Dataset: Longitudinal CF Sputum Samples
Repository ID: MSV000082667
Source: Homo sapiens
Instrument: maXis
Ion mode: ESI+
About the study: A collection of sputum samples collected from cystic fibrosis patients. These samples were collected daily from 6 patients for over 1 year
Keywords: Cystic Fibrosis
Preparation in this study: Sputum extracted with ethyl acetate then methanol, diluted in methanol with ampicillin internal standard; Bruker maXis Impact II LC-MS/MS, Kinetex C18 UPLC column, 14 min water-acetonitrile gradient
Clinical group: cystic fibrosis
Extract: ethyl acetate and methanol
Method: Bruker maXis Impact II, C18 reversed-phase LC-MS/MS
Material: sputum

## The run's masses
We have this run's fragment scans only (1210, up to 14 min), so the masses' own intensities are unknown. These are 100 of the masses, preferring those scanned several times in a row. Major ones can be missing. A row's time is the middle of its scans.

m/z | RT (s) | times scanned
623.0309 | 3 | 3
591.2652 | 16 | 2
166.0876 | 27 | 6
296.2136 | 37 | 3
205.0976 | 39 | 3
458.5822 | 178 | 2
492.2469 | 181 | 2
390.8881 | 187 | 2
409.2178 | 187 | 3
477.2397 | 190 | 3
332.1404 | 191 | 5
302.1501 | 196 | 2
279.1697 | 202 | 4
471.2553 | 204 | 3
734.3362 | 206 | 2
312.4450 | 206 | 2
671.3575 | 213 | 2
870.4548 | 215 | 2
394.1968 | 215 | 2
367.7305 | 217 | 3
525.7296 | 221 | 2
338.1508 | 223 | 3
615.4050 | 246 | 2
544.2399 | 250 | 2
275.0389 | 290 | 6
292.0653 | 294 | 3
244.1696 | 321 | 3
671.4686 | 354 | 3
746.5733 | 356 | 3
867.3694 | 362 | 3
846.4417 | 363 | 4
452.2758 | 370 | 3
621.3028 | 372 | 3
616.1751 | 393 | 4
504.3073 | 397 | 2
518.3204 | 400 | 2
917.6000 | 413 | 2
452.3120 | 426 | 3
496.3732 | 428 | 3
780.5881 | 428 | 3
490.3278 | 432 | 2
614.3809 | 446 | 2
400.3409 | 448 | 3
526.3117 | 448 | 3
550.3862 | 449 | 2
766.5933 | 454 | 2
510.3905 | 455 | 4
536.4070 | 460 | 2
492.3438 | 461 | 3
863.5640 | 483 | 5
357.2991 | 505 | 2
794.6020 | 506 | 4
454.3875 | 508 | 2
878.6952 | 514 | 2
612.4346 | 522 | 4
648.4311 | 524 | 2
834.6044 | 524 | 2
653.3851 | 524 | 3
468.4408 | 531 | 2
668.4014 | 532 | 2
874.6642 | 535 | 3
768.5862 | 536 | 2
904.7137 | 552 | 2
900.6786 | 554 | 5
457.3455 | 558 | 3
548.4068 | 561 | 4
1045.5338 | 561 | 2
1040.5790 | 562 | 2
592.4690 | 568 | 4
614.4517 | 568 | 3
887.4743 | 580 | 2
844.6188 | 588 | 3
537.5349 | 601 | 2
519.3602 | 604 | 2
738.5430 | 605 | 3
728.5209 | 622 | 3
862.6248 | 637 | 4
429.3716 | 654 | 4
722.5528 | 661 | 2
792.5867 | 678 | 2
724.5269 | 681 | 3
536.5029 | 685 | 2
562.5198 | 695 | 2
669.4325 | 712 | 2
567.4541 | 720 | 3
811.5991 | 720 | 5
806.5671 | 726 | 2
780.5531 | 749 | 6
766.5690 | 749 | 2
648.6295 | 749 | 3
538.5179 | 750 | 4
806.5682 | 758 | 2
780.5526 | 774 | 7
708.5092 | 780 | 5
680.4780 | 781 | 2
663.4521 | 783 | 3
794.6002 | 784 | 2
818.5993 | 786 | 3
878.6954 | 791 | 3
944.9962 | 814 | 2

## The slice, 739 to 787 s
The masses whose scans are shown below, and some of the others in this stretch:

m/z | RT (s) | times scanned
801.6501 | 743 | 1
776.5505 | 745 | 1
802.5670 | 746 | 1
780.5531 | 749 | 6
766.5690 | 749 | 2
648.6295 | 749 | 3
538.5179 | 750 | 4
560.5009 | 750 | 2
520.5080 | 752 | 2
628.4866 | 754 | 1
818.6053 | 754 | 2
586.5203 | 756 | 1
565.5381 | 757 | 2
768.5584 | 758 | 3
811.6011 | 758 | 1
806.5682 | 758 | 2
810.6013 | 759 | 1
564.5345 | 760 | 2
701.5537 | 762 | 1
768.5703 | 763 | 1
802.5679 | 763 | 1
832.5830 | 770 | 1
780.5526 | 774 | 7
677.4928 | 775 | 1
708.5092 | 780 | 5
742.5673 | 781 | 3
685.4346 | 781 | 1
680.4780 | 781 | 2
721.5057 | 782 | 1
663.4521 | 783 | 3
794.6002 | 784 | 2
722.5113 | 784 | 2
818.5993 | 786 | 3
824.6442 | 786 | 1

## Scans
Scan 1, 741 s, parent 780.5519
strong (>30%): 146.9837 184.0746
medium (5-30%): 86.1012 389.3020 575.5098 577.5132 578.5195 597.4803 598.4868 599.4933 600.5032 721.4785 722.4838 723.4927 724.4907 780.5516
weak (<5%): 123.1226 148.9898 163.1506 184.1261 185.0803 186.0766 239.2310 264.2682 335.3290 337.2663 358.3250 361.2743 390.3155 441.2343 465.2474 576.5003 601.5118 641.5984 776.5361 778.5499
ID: Ion formula probably C42H80NNaO8P+.
Assigned peaks: 146.9837: C4H4O4P+; 389.3020: C23H42NaO3+; 721.4785: C39H71NaO8P+ loss of C3H9N; 723.4927: C39H73NaO8P+ loss of C3H7N; 724.4907: C38H72NNaO8P+ loss of C4H8

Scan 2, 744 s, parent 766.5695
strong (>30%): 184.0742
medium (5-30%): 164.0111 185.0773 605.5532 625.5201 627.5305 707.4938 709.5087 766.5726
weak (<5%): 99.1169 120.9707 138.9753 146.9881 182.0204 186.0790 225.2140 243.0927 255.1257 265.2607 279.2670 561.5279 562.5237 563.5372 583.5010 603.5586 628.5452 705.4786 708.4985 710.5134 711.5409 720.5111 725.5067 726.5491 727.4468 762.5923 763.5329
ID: Ion formula probably C44H81NO7P+. Likely class: Glycerophospholipids.
Assigned peaks: 164.0111: C4H7NO4P+; 605.5532: C39H73O4+ loss of C5H8NO3P; 766.5726: C44H81NO7P+ (precursor)

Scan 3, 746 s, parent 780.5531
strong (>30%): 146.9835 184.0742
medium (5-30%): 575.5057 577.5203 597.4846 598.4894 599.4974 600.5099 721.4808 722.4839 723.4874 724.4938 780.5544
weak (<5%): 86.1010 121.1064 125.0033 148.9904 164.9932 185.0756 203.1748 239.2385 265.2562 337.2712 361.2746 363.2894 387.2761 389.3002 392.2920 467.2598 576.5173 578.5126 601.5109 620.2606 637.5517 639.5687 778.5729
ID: Ion formula probably C42H80NNaO8P+. Likely class: Glycerophospholipids.
Assigned peaks: 146.9835: C4H4O4P+; 721.4808: C39H71NaO8P+ loss of C3H9N; 780.5544: C42H80NNaO8P+ (precursor)

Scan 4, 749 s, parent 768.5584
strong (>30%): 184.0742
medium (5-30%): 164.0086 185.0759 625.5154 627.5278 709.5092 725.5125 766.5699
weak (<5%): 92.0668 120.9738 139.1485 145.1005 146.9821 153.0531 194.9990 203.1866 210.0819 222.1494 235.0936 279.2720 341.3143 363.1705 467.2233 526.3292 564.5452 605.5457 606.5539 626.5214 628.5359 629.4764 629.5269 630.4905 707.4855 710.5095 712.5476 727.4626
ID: Ion formula probably C43H79NO8P+.
Assigned peaks: 725.5125: C41H74O8P+ loss of C2H5N

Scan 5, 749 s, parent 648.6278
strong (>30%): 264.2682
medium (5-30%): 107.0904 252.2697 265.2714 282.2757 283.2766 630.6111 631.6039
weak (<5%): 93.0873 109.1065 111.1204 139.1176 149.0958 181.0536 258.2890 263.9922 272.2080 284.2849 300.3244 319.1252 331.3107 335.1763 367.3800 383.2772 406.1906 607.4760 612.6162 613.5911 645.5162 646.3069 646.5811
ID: Ion C42H82NO3+, likely [M+H]+ of C42H81NO3; structure open. This scan alone may not settle the call.
Assigned peaks: 149.0958: C10H13O+; 252.2697: C17H34N+; 264.2682: C18H34N+; 631.6039: C42H79O3+ loss of NH3

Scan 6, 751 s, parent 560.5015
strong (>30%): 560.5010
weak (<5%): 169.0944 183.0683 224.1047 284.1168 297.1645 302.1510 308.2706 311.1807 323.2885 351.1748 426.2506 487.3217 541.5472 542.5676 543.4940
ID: The ion is C34H67NNaO3+. Another ion of the same compound would help confirm this.

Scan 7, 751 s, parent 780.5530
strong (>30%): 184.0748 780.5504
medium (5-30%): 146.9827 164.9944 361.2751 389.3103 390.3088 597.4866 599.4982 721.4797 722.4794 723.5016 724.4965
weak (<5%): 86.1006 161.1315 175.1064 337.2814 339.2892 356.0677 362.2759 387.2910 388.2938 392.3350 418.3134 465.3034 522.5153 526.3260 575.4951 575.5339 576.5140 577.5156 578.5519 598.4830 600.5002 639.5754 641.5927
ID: Probably PC 36:5, C44H78NO8P, as [M+H]+.
Assigned peaks: 164.9944: C4H6O5P+; 361.2751: C23H37O3+; 721.4797: C41H70O8P+ loss of C3H9N; 722.4794: C40H69NO8P+ loss of C4H10; 723.5016: C41H72O8P+ loss of C3H7N; 724.4965: C40H71NO8P+ loss of C4H8; 780.5504: C44H79NO8P+ (precursor)

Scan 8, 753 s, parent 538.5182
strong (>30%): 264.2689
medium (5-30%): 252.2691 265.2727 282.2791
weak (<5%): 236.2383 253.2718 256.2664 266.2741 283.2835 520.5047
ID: Level 3: Cer 18:1;O2/16:0 | C34H67NO3 | [M+H]+.
Assigned peaks: 252.2691: C17H34N+; 264.2689: C18H34N+; 282.2791: C18H36NO+

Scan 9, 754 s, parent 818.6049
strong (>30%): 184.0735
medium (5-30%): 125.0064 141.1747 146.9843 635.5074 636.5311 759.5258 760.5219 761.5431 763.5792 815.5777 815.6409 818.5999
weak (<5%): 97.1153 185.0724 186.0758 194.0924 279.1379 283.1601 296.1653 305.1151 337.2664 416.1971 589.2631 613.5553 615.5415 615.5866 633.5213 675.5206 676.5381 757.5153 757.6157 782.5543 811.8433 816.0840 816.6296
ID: Probably PC O-40:7, C48H84NO7P, as [M+H]+.
Assigned peaks: 146.9843: C4H4O4P+; 613.5553: C41H73O3+; 761.5431: C45H78O7P+ loss of C3H7N; 818.5999: C48H85NO7P+ (precursor)

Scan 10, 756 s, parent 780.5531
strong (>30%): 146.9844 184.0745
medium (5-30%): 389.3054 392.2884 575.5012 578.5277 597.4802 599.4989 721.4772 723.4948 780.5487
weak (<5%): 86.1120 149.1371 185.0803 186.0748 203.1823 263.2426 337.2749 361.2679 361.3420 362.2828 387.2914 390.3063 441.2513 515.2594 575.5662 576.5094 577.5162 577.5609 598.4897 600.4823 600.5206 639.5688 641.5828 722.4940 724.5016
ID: Ion formula probably C42H80NNaO8P+. Likely class: Glycerophospholipids.
Assigned peaks: 146.9844: C4H4O4P+; 387.2914: C25H39O3+; 721.4772: C39H71NaO8P+ loss of C3H9N; 723.4948: C39H73NaO8P+ loss of C3H7N; 780.5487: C42H80NNaO8P+ (precursor)

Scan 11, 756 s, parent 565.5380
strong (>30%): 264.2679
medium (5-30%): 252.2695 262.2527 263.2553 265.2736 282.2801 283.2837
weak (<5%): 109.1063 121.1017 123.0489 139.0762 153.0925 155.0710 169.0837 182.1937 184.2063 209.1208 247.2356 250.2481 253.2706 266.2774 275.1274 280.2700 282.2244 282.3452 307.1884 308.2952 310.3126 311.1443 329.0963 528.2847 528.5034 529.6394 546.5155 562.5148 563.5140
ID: A weak lead: Cer 36:2;O2, C36H69NO3, [M+H]+. What was isolated is the M+1 isotope of that ion.

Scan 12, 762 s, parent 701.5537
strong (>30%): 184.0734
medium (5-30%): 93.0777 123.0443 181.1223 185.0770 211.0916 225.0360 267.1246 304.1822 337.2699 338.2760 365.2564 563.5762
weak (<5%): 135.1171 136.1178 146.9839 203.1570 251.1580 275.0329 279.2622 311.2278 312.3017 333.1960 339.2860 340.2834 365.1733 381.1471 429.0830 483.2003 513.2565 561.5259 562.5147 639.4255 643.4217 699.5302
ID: Ion formula probably C39H78N2O6P+.
Assigned peaks: 123.0443: C7H7O2+; 135.1171: C10H15+; 181.1223: C11H17O2+; 563.5762: C38H75O2+ loss of CH3N2O4P

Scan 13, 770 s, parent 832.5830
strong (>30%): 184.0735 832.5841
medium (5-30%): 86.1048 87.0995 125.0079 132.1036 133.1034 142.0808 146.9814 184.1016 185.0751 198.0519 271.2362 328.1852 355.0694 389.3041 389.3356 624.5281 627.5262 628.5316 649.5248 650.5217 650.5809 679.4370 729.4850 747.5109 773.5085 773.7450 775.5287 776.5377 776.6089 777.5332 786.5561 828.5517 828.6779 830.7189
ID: Probably PC 40:7, C48H82NO8P, as [M+H]+.
Assigned peaks: 198.0519: C5H13NO5P+; 389.3041: C25H41O3+; 628.5316: C40H70NO4+; 679.4370: C38H64O8P+ loss of C10H19N; 729.4850: C43H70O7P+ loss of C5H13NO; 747.5109: C47H72O5P+; 773.5085: C45H74O8P+ loss of C3H9N; 775.5287: C45H76O8P+ loss of C3H7N; 832.5841: C48H83NO8P+ (precursor)

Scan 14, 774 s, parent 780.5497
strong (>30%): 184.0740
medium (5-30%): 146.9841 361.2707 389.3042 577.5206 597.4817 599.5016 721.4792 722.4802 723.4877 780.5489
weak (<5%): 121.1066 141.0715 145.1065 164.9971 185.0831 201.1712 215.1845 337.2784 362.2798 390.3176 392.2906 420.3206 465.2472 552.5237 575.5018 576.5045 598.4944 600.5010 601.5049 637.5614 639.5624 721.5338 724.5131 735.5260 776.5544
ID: Ion formula probably C42H80NNaO8P+. Likely class: Glycerophospholipids.
Assigned peaks: 146.9841: C4H4O4P+; 361.2707: C21H38NaO3+; 721.4792: C39H71NaO8P+ loss of C3H9N; 780.5489: C42H80NNaO8P+ (precursor)

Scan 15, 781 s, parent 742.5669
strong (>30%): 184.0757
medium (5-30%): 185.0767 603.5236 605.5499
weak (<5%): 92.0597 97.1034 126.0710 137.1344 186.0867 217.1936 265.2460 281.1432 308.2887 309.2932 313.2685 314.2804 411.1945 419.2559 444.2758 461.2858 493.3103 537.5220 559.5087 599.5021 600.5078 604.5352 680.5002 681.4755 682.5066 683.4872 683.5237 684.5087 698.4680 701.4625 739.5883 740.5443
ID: Probably PC O-34:3, C42H80NO7P, as [M+H]+.
Assigned peaks: 605.5499: C39H73O4+ loss of C3H8NO3P

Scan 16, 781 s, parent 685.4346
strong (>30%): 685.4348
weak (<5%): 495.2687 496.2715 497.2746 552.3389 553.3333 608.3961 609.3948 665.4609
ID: The ion is C42H63NaO4P+. Another ion of the same compound would help confirm this.

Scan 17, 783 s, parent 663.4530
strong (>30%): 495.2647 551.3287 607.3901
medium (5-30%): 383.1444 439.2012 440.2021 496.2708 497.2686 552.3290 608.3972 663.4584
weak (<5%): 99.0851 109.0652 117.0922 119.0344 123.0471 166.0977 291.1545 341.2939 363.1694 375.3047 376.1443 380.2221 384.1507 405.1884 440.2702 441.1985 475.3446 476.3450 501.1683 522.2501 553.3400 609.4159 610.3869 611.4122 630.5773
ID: Tris(2,4-di-tert-butylphenyl)phosphate, C42H63O4P, [M+H]+, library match (level 2). SMILES CC(C)(C)c1ccc(OP(=O)(Oc2ccc(C(C)(C)C)cc2C(C)(C)C)Oc2ccc(C(C)(C)C)cc2C(C)(C)C)c(C(C)(C)C)c1. Belongs to Organic phosphoric acids and derivatives.
Assigned peaks: 439.2012: C26H32O4P+; 495.2647: C30H40O4P+ loss of C12H24; 551.3287: C34H48O4P+ loss of C8H16; 607.3901: C38H56O4P+ loss of C4H8; 663.4584: C42H64O4P+ (precursor)

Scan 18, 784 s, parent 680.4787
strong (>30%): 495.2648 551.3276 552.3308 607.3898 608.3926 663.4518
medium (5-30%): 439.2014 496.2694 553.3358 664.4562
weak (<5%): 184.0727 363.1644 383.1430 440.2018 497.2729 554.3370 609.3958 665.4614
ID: Comes out with scan 17, and the two masses fit one molecule, C42H63O4P, as [M+H]+ there and [M+NH4]+ here. [M+NH4]+ of C42H63O4P; best candidate, uncertain: Tris(2,4-di-tert-butylphenyl)phosphate, CC(C)(C)c1ccc(OP(=O)(Oc2ccc(C(C)(C)C)cc2C(C)(C)C)Oc2ccc(C(C)(C)C)cc2C(C)(C)C)c(C(C)(C)C)c1. Likely class: Organic phosphoric acids and derivatives.
Assigned peaks: 439.2014: C26H32O4P+; 495.2648: C30H40O4P+ loss of C12H27N; 551.3276: C34H48O4P+ loss of C8H19N; 607.3898: C38H56O4P+ loss of C4H11N; 663.4518: C42H64O4P+ loss of NH3
Candidates for C42H63O4P [M+NH4]+, with the chance of each: Tris(2,4-di-tert-butylphenyl)phosphate, CC(C)(C)c1ccc(OP(=O)(Oc2ccc(C(C)(C)C)cc2C(C)(C)C)Oc2ccc(C(C)(C)C)cc2C(C)(C)C)c(C(C)(C)C)c1, p=0.63; not listed, p=0.37

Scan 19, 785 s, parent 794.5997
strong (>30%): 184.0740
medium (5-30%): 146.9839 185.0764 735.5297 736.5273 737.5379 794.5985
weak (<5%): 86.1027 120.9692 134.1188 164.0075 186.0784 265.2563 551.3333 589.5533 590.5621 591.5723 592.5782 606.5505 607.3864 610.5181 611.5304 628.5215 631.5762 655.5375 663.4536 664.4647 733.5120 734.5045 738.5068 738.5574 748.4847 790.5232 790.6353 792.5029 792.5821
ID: Ion C46H85NO7P+, likely [M+H]+ of C46H84NO7P; structure open. This scan alone may not settle the call.
Assigned peaks: 146.9839: C4H4O4P+; 735.5297: C43H76O7P+ loss of C3H9N; 736.5273: C42H75NO7P+ loss of C4H10; 794.5985: C46H85NO7P+ (precursor)

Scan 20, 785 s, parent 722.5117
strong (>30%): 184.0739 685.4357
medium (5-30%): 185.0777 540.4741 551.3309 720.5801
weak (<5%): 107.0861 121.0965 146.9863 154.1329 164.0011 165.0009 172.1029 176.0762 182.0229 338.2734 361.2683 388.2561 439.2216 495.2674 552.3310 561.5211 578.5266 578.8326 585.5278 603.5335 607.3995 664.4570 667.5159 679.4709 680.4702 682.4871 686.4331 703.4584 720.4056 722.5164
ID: Ion formula probably C41H73NO7P+. Likely class: Glycerophospholipids. This scan alone may not settle the call.
Assigned peaks: 585.5278: C39H69O3+ loss of C2H4NO4P; 722.5164: C41H73NO7P+ (precursor)

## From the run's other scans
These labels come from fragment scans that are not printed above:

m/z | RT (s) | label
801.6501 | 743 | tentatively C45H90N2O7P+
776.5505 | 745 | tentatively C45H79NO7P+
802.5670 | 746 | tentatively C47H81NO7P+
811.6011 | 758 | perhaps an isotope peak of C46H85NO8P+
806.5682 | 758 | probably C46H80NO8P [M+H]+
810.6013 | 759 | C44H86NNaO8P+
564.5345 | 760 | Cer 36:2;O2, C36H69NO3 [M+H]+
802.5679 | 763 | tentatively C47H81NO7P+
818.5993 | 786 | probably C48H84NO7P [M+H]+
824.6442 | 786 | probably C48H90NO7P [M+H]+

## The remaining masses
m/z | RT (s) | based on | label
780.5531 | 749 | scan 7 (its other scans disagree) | likely PC 36:5, C44H78NO8P [M+H]+
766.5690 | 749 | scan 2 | tentatively C44H81NO7P+
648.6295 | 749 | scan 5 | probably C42H81NO3 [M+H]+
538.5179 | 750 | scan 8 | Cer 18:1;O2/16:0, C34H67NO3 [M+H]+
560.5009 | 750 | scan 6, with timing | probably [M+Na]+ of the molecule that gives 538.5179 (Cer 18:1;O2/16:0)
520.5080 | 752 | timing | probably [M+H-H2O]+ of the molecule that gives 538.5179 (Cer 18:1;O2/16:0)
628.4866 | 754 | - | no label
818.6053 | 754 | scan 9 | likely PC O-40:7, C48H84NO7P [M+H]+
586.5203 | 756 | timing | probably [M+Na]+ of the molecule that gives 564.5345 (Cer 36:2;O2)
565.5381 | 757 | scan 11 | perhaps an isotope peak of C36H70NO3+
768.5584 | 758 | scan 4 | tentatively C43H79NO8P+
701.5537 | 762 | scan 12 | tentatively C39H78N2O6P+
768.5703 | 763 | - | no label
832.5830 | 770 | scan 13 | likely PC 40:7, C48H82NO8P [M+H]+
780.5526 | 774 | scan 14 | tentatively C42H80NNaO8P+
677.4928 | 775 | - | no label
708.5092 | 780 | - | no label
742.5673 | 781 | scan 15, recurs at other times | likely PC O-34:3, C42H80NO7P [M+H]+ (perhaps background, or a peak's tail)
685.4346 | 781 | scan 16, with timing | probably [M+Na]+ of the molecule that gives 663.4521 (putatively Tris(2,4-di-tert-butylphenyl)phosphate), usually a lab contaminant
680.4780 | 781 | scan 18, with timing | probably [M+NH4]+ of the molecule that gives 663.4521 (putatively Tris(2,4-di-tert-butylphenyl)phosphate), usually a lab contaminant
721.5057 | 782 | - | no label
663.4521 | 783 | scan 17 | putatively Tris(2,4-di-tert-butylphenyl)phosphate, C42H63O4P [M+H]+, usually a lab contaminant
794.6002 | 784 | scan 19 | probably C46H84NO7P [M+H]+
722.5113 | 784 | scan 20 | tentatively C41H73NO7P+

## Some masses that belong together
- At 750 s, 3 masses probably come from one molecule, Cer 18:1;O2/16:0 (C34H67NO3): 538.5179 [M+H]+, 560.5009 [M+Na]+ and 520.5080 [M+H-H2O]+.
- At 760 s, 2 masses probably come from one molecule, Cer 36:2;O2 (C36H69NO3): 564.5345 [M+H]+ and 586.5203 [M+Na]+.
- At 783 s, 3 masses probably come from one molecule, putatively Tris(2,4-di-tert-butylphenyl)phosphate (C42H63O4P), usually a lab contaminant: 663.4521 [M+H]+, 685.4346 [M+Na]+ and 680.4780 [M+NH4]+.